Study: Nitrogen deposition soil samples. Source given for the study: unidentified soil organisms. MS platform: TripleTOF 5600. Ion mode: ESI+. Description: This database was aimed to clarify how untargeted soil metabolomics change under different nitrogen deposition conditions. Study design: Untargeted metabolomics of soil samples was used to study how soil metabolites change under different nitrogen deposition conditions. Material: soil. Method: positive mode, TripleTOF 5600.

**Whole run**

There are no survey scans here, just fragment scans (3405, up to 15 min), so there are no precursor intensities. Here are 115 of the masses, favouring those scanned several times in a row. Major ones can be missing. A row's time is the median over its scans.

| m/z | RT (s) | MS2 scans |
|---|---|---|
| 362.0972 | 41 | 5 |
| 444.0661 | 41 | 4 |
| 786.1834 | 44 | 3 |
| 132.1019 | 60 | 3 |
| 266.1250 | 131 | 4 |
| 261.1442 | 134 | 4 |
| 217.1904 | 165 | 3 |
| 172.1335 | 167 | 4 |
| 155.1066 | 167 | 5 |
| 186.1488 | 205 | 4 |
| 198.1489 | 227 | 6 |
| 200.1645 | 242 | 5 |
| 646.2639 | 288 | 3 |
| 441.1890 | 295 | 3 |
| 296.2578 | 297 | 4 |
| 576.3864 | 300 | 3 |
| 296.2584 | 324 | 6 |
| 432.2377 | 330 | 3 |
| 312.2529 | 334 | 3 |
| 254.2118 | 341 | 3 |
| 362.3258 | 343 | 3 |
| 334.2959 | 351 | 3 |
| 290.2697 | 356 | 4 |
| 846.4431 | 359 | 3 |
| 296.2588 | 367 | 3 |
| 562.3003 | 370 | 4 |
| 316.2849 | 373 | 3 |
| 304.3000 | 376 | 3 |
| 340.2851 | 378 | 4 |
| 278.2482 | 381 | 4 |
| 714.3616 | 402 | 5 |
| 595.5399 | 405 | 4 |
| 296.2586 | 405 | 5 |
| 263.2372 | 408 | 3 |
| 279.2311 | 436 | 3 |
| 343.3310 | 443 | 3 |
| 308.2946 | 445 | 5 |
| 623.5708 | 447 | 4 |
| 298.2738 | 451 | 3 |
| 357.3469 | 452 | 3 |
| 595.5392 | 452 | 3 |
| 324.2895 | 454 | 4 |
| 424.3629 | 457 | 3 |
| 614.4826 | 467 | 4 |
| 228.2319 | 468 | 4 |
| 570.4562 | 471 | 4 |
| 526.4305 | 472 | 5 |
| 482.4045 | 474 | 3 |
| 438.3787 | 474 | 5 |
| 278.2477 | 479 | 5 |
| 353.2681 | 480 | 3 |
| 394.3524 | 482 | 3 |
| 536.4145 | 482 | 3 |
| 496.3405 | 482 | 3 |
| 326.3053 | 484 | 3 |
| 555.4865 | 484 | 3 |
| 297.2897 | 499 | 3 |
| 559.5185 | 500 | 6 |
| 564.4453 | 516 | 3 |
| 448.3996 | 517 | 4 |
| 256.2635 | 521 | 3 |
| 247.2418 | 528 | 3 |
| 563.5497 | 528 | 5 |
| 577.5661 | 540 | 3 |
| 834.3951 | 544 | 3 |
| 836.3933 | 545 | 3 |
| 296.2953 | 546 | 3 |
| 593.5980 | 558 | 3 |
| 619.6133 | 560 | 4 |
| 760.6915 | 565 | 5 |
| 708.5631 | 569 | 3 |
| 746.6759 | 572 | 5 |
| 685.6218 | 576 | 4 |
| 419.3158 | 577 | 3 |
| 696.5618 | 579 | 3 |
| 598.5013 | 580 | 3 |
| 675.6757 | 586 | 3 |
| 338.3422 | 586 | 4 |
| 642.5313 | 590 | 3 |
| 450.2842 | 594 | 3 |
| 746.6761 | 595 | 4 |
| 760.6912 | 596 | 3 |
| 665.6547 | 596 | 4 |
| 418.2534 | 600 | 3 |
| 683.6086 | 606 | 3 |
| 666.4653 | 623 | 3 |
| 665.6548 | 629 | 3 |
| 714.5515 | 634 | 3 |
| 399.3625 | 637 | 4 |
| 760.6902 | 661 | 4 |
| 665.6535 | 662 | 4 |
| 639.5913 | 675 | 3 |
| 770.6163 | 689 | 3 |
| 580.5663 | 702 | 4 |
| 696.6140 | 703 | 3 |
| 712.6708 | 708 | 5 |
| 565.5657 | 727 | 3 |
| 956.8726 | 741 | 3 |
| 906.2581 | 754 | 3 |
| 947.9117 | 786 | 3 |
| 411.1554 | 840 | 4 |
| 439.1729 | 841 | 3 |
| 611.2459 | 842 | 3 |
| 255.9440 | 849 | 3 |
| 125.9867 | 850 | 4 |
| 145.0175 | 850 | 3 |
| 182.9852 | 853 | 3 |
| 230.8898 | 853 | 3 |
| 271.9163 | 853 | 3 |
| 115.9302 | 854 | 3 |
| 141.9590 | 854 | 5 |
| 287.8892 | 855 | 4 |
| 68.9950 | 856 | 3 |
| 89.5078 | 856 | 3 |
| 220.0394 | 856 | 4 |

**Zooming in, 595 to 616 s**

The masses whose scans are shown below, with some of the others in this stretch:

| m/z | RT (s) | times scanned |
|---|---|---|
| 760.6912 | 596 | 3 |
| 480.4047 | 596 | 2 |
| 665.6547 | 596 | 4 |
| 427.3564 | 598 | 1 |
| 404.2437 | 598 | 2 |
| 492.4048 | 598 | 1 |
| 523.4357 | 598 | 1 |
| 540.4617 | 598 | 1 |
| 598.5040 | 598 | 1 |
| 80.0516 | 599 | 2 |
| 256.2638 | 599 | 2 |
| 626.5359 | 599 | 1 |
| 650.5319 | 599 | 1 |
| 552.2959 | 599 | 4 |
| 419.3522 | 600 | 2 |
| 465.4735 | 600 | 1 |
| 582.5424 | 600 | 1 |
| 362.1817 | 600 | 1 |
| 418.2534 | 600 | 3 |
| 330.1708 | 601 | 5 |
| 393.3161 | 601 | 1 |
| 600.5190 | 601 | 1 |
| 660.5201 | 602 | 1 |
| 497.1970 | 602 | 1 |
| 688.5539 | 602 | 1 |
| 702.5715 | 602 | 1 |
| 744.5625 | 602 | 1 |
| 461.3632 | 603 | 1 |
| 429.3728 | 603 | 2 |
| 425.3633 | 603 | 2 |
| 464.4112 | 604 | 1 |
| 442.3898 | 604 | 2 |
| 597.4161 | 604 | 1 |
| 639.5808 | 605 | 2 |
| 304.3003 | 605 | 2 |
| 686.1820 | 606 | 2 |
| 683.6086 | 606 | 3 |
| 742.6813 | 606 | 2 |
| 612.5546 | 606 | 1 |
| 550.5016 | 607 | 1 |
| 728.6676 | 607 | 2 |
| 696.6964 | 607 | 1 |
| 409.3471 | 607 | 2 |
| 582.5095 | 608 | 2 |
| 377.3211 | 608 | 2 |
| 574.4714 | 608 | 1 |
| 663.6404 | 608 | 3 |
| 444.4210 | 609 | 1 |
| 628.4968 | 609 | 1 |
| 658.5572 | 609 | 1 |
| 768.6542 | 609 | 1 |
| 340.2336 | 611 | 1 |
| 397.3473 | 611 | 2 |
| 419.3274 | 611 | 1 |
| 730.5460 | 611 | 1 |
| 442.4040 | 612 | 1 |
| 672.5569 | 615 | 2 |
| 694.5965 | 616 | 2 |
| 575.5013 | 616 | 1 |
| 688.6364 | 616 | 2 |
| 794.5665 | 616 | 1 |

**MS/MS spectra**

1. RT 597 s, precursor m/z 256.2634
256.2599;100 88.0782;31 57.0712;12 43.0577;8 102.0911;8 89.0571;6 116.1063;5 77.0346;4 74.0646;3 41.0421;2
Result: Ion formula C16H34NO+; adduct and structure open. A better scan would help confirm this.

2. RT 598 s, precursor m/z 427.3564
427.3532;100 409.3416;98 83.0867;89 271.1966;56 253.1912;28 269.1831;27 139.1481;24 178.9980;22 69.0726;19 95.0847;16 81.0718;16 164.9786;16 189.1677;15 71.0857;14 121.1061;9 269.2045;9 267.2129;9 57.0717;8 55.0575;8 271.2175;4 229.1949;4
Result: Ion formula probably C29H47O2+. A better scan would help confirm this.

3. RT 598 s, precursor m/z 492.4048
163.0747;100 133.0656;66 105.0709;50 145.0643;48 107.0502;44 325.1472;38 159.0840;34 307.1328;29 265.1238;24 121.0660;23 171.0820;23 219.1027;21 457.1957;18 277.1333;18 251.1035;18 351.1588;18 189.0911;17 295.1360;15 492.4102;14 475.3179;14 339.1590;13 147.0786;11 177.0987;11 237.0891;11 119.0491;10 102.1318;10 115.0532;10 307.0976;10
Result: Tentative formulas, best first: C30H54NO4+, score 0.61. If right, neutral C30H53NO4, [M+H]+. If C30H54NO4+: assigned ions: 163.0747 C10H11O2+, 133.0656 C9H9O+. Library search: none.

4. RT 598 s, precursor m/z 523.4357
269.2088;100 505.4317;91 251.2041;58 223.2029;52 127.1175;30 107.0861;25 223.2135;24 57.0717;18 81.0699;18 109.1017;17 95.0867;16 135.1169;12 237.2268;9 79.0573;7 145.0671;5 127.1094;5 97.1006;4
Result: Ion formula C32H59O5+; adduct and structure open. This ion alone may not settle the call.

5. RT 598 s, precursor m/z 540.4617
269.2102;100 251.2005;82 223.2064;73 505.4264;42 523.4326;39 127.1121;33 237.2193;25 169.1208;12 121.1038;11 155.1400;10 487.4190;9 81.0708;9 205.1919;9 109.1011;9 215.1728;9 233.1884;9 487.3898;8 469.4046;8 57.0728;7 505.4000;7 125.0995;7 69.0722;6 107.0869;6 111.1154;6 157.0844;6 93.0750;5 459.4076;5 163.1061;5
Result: Fragments: 523.4326 C32H59O5+, 505.4264 C32H57O4+, 269.2102 C16H29O3+, 251.2005 C16H27O2+, 223.2064 C15H27O+, 127.1121 C8H15O+. C32H62NO5+; most likely C32H58O5 as [M+NH4]+. No structure assigned.

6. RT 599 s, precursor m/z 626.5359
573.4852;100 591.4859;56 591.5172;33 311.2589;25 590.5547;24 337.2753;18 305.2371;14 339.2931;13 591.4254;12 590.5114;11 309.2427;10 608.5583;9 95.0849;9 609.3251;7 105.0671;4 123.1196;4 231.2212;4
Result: Precursor loses 2 H2O to 590.5114. Fragments: 573.4852 C37H65O4+, 311.2589 C19H35O3+. Ion formula probably C37H72NO6+.

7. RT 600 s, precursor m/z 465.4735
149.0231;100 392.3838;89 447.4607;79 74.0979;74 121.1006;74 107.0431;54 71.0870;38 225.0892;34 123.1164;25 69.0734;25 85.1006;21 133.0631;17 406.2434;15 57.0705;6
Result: Precursor loses H2O to 447.4607. By mass alone: 85.1006 C6H13+, 74.0979 C4H12N+, 71.0870 C5H11+, 57.0705 C4H9+. No formula scored well. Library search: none.

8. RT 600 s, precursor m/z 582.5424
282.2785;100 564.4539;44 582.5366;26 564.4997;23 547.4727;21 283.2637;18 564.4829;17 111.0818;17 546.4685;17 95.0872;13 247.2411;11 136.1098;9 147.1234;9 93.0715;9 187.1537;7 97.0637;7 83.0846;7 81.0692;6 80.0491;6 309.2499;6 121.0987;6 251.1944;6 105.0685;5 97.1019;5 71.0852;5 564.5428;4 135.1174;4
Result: Fragment formulas: 283.2637 C18H35O2+, 282.2785 C18H36NO+, 247.2411 C18H31+, 111.0818 C7H11O+, 97.0637 C6H9O+, 83.0846 C6H11+. Tentatively the lipid Cer 36:1;O3 (C36H71NO4, [M+H]+).

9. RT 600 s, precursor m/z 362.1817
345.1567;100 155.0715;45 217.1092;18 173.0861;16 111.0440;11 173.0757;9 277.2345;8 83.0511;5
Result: Fragment formulas: 345.1567 C16H25O8+, 155.0715 C8H11O3+, 111.0440 C6H7O2+. C16H28NO8+; most likely C16H24O8 as [M+NH4]+. No structure assigned. Class: Carboxylic acids and derivatives.
Ranked candidates for C16H24O8 [M+NH4]+:
1,4,11,14-tetraoxacycloicosane-5,10,15,20-tetrone, O=C1CCCCC(=O)OCCOC(=O)CCCCC(=O)OCCO1, p=0.33
1,6,11,16-tetraoxacycloicosane-2,5,12,15-tetrone, O=C1CCC(=O)OCCCCOC(=O)CCC(=O)OCCCCO1, p=0.03
none of these, p=0.64

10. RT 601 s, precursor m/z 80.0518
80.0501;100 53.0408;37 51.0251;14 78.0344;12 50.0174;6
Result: Precursor loses HCN to 53.0408. Ion formula C5H6N+; adduct and structure open.

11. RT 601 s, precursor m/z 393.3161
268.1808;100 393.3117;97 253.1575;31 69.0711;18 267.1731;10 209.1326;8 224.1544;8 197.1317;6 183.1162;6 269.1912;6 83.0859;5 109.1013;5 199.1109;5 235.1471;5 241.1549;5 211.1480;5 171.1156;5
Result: Fragments: 253.1575 C18H21O+, 69.0711 C5H9+. Tentatively Ergosta-4,6,8(14),22-tetraen-3-one, CC(C)C(C)C=CC(C)C1CCC2=C3C=CC4=CC(=O)CCC4(C)C3CCC21C (C28H40O, [M+H]+).
Ranked candidates for C28H40O [M+H]+:
Ergosta-4,6,8(14),22-tetraen-3-one, CC(C)C(C)C=CC(C)C1CCC2=C3C=CC4=CC(=O)CCC4(C)C3CCC21C, p=0.66
none of these, p=0.34

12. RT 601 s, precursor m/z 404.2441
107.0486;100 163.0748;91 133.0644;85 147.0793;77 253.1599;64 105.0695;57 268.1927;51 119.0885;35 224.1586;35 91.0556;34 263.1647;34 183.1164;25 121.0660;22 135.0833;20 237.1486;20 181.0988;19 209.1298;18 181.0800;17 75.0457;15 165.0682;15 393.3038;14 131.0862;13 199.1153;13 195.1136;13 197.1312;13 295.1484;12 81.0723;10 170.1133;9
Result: C23H34NO5+; most likely C23H33NO5 as [M+H]+. No structure assigned.

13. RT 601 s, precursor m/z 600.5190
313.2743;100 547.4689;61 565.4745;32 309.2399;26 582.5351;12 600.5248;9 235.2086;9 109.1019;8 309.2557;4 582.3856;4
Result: Assigned product ions: 547.4689 C35H63O4+, 313.2743 C19H37O3+, 309.2399 C19H33O3+, 109.1019 C8H13+. Ion formula probably C35H70NO6+.

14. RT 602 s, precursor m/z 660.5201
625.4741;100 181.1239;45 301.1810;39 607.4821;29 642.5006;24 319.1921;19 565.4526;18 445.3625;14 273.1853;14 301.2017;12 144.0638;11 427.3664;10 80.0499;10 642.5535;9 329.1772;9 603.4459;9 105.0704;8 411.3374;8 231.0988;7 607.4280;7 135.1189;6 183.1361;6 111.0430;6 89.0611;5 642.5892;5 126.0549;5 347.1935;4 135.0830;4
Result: Ion formula probably C40H70NO6+. A better scan would help confirm this.

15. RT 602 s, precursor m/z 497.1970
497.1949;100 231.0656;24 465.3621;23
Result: C29H30NaO6+; most likely C29H30O6 as [M+Na]+. No structure assigned. This ion alone may not settle the call.

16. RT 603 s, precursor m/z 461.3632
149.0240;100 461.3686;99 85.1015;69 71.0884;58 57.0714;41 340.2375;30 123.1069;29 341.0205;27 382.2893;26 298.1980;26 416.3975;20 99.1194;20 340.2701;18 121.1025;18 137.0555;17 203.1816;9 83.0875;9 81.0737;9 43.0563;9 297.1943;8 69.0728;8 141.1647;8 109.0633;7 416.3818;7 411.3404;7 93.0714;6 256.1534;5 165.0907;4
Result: By mass alone: 141.1647 C10H21+, 121.1025 C9H13+, 85.1015 C6H13+, 57.0714 C4H9+. No formula scored well. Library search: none.

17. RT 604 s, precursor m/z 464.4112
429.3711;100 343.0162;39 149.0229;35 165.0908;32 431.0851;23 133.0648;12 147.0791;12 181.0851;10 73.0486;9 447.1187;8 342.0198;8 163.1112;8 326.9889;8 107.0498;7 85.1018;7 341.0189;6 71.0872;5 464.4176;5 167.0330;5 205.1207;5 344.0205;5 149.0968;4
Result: Precursor loses H2O + NH3 to 429.3711. Fragments: 429.3711 C29H49O2+, 165.0908 C10H13O2+, 147.0791 C10H11O+, 133.0648 C9H9O+. Ion formula probably C29H54NO3+.
Ranked candidates for C29H50O3 [M+NH4]+:
Cc1c(O)c(C)c2c(c1CO)OC(C)(CCCC(C)CCCC(C)CCCC(C)C)CC2, p=0.15
Tocopherylquinone, CC1=C(C)C(=O)C(CCC(C)(O)CCCC(C)CCCC(C)CCCC(C)C)=C(C)C1=O, p=0.10
23-(4-hydroxyphenyl)tricosanoic acid, O=C(O)CCCCCCCCCCCCCCCCCCCCCCc1ccc(O)cc1, p=0.05
Cc1c(C)c2c(c(C)c1OO)CCC(C)(CCCC(C)CCCC(C)CCCC(C)C)O2, p=0.03
none of these, p=0.67

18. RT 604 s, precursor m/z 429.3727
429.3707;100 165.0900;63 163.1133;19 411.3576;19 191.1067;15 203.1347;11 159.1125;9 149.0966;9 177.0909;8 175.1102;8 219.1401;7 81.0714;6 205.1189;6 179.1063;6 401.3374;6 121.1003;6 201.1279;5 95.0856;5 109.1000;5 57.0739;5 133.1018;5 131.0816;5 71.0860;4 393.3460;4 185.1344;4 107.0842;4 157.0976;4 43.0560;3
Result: Assigned product ions: 191.1067 C12H15O2+, 177.0909 C11H13O2+, 165.0900 C10H13O2+, 149.0966 C10H13O+. C29H49O2+; most likely C29H48O2 as [M+H]+. No structure assigned.
Ranked candidates for C29H48O2 [M+H]+:
CCC(CCC(C)C1CCC2C3C(=O)C=C4CC(O)CCC4(C)C3CCC12C)C(C)C, p=0.21
CC(=CCCC1(C)CCc2c(C)c(O)c(C)c(C)c2O1)CCCC(C)CCCC(C)C, p=0.11
Stigmastane-3,6-dione, CCC(CCC(C)C1CCC2C3CC(=O)C4CC(=O)CCC4(C)C3CCC12C)C(C)C, p=0.11
none of these, p=0.57

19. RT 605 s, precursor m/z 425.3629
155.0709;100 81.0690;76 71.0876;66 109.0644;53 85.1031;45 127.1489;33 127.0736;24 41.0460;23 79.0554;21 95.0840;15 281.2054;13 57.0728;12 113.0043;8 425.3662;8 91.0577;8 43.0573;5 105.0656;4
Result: [M+H]+ of C26H48O4; a weak lead is DINCH, CC(C)CCCCCCOC(=O)C1CCCCC1C(=O)OCCCCCCC(C)C or something close to it. A better scan would help confirm this.
Ranked candidates for C26H48O4 [M+H]+:
DINCH, CC(C)CCCCCCOC(=O)C1CCCCC1C(=O)OCCCCCCC(C)C, p=0.41
bis(3,5,5-trimethylhexyl) cyclohexane-1,2-dicarboxylate, CC(CCOC(=O)C1CCCCC1C(=O)OCCC(C)CC(C)(C)C)CC(C)(C)C, p=0.09
bis(3,5,5-trimethylhexyl) cyclohexane-1,4-dicarboxylate, CC(CCOC(=O)C1CCC(C(=O)OCCC(C)CC(C)(C)C)CC1)CC(C)(C)C, p=0.04
dinonyl cyclohexane-1,2-dicarboxylate, CCCCCCCCCOC(=O)C1CCCCC1C(=O)OCCCCCCCCC, p=0.03
bis(2,2,5-trimethylhexyl) cyclohexane-1,4-dicarboxylate, CC(C)CCC(C)(C)COC(=O)C1CCC(C(=O)OCC(C)(C)CCC(C)C)CC1, p=0.03
none of these, p=0.40

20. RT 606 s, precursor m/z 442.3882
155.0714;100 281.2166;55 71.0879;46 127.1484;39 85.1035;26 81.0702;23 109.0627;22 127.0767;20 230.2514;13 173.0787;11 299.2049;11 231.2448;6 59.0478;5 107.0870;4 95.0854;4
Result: Comes out with scan 19, and the two masses fit one molecule, C26H48O4, as [M+H]+ there and [M+NH4]+ here. That would make the ion C26H52NO4+.

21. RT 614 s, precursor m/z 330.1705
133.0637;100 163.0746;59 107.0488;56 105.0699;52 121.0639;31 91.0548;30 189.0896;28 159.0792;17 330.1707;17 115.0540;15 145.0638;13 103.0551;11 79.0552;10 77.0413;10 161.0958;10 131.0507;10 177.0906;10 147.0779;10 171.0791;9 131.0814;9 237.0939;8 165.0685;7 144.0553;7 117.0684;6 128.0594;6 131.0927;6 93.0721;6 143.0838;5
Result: Fragment formulas: 163.0746 C10H11O2+, 133.0637 C9H9O+. C19H20O4, [M+NH4]+: 2,2`-{Methylenebis[(4,1-phenylene)oxymethylene]}bis(oxirane) or an isomer (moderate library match). C(Oc1ccc(Cc2ccc(OCC3CO3)cc2)cc1)C1CO1

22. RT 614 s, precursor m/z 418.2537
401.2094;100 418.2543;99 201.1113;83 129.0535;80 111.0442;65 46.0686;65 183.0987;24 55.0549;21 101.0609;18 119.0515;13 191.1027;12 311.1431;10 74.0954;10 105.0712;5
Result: By mass alone: 101.0609 C5H9O2+, 74.0954 C4H12N+, 55.0549 C4H7+. No formula scored well. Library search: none.

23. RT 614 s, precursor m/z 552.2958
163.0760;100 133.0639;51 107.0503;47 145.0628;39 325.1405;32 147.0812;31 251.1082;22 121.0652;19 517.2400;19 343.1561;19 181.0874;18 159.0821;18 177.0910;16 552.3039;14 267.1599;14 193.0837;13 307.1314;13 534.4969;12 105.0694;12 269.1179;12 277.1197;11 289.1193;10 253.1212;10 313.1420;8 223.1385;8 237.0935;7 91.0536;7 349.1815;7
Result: Assigned product ions: 325.1405 C20H21O4+, 163.0760 C10H11O2+, 133.0639 C9H9O+, 107.0503 C7H7O+. Ion formula probably C32H42NO7+.

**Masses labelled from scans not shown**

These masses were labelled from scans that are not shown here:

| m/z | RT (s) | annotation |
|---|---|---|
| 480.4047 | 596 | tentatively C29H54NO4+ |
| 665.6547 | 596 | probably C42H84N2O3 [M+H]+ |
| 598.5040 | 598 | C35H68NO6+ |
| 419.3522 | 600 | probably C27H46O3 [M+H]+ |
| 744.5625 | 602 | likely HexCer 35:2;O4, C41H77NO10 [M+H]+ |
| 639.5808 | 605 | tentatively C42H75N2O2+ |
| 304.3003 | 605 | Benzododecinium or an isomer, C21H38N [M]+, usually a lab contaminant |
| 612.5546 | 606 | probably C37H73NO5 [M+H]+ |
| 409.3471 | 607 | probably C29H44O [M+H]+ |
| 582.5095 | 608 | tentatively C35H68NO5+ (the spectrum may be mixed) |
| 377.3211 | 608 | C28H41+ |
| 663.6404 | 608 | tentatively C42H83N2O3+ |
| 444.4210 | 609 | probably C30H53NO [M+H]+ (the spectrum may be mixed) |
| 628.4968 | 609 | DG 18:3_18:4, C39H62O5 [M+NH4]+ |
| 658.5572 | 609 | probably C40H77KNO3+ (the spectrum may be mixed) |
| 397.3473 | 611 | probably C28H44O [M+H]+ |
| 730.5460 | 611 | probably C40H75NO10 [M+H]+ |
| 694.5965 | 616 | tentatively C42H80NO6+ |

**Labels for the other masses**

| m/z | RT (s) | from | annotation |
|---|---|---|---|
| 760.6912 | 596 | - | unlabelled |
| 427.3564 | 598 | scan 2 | tentatively C29H47O2+ |
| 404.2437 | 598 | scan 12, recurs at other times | probably C23H33NO5 [M+H]+ (perhaps background, or a peak's tail) |
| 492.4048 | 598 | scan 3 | unlabelled |
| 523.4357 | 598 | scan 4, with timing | probably [M+H]+ of the molecule that gives 540.4617 (C32H58O5) |
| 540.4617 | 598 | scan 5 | probably C32H58O5 [M+NH4]+ |
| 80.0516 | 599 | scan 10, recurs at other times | probably C5H6N+ (perhaps background, or a peak's tail) |
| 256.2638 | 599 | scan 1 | probably C16H34NO+ |
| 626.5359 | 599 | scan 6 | tentatively C37H72NO6+ |
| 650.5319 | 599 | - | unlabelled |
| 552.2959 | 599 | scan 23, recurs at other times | tentatively C32H42NO7+ (perhaps background, or a peak's tail) |
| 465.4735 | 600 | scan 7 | unlabelled |
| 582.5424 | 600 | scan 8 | tentatively Cer 36:1;O3, C36H71NO4 [M+H]+ |
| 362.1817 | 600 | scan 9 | probably C16H24O8 [M+NH4]+ |
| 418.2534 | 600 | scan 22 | unlabelled |
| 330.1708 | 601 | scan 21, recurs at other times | tentatively 2,2`-{Methylenebis[(4,1-phenylene)oxymethylene]}bis(oxirane) or an isomer, C19H20O4 [M+NH4]+, usually a lab contaminant (perhaps background, or a peak's tail) |
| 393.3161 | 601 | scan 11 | tentatively Ergosta-4,6,8(14),22-tetraen-3-one, C28H40O [M+H]+ |
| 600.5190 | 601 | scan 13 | tentatively C35H70NO6+ |
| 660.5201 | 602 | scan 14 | tentatively C40H70NO6+ |
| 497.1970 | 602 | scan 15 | probably C29H30O6 [M+Na]+ |
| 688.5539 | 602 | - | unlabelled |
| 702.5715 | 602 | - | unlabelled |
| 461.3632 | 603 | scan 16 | unlabelled |
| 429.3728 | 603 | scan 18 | probably C29H48O2 [M+H]+ |
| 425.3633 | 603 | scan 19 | tentatively DINCH or an isomer, C26H48O4 [M+H]+, usually a lab contaminant |
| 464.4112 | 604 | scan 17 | tentatively C29H54NO3+ |
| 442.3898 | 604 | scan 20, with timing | probably [M+NH4]+ of the molecule that gives 425.3633 (tentatively DINCH or an isomer), usually a lab contaminant |
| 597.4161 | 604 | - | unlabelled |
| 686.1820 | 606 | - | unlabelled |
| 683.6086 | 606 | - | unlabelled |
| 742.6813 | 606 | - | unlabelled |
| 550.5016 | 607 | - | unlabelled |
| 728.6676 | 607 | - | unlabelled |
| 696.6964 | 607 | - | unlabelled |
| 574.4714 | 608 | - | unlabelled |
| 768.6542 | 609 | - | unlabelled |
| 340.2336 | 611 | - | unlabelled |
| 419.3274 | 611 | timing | probably [M+Na]+ of the molecule that gives 397.3473 (C28H44O) |
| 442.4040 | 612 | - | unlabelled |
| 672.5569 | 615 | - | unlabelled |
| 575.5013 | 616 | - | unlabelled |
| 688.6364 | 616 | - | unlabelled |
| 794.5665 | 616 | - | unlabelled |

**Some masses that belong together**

- At 598 s, 2 masses probably come from one molecule, C32H58O5: 540.4617 [M+NH4]+ and 523.4357 [M+H]+.
- At 603 s, 2 masses probably come from one molecule, tentatively DINCH or an isomer (C26H48O4), usually a lab contaminant: 425.3633 [M+H]+ and 442.3898 [M+NH4]+.
- At 611 s, 2 masses probably come from one molecule, C28H44O: 397.3473 [M+H]+ and 419.3274 [M+Na]+.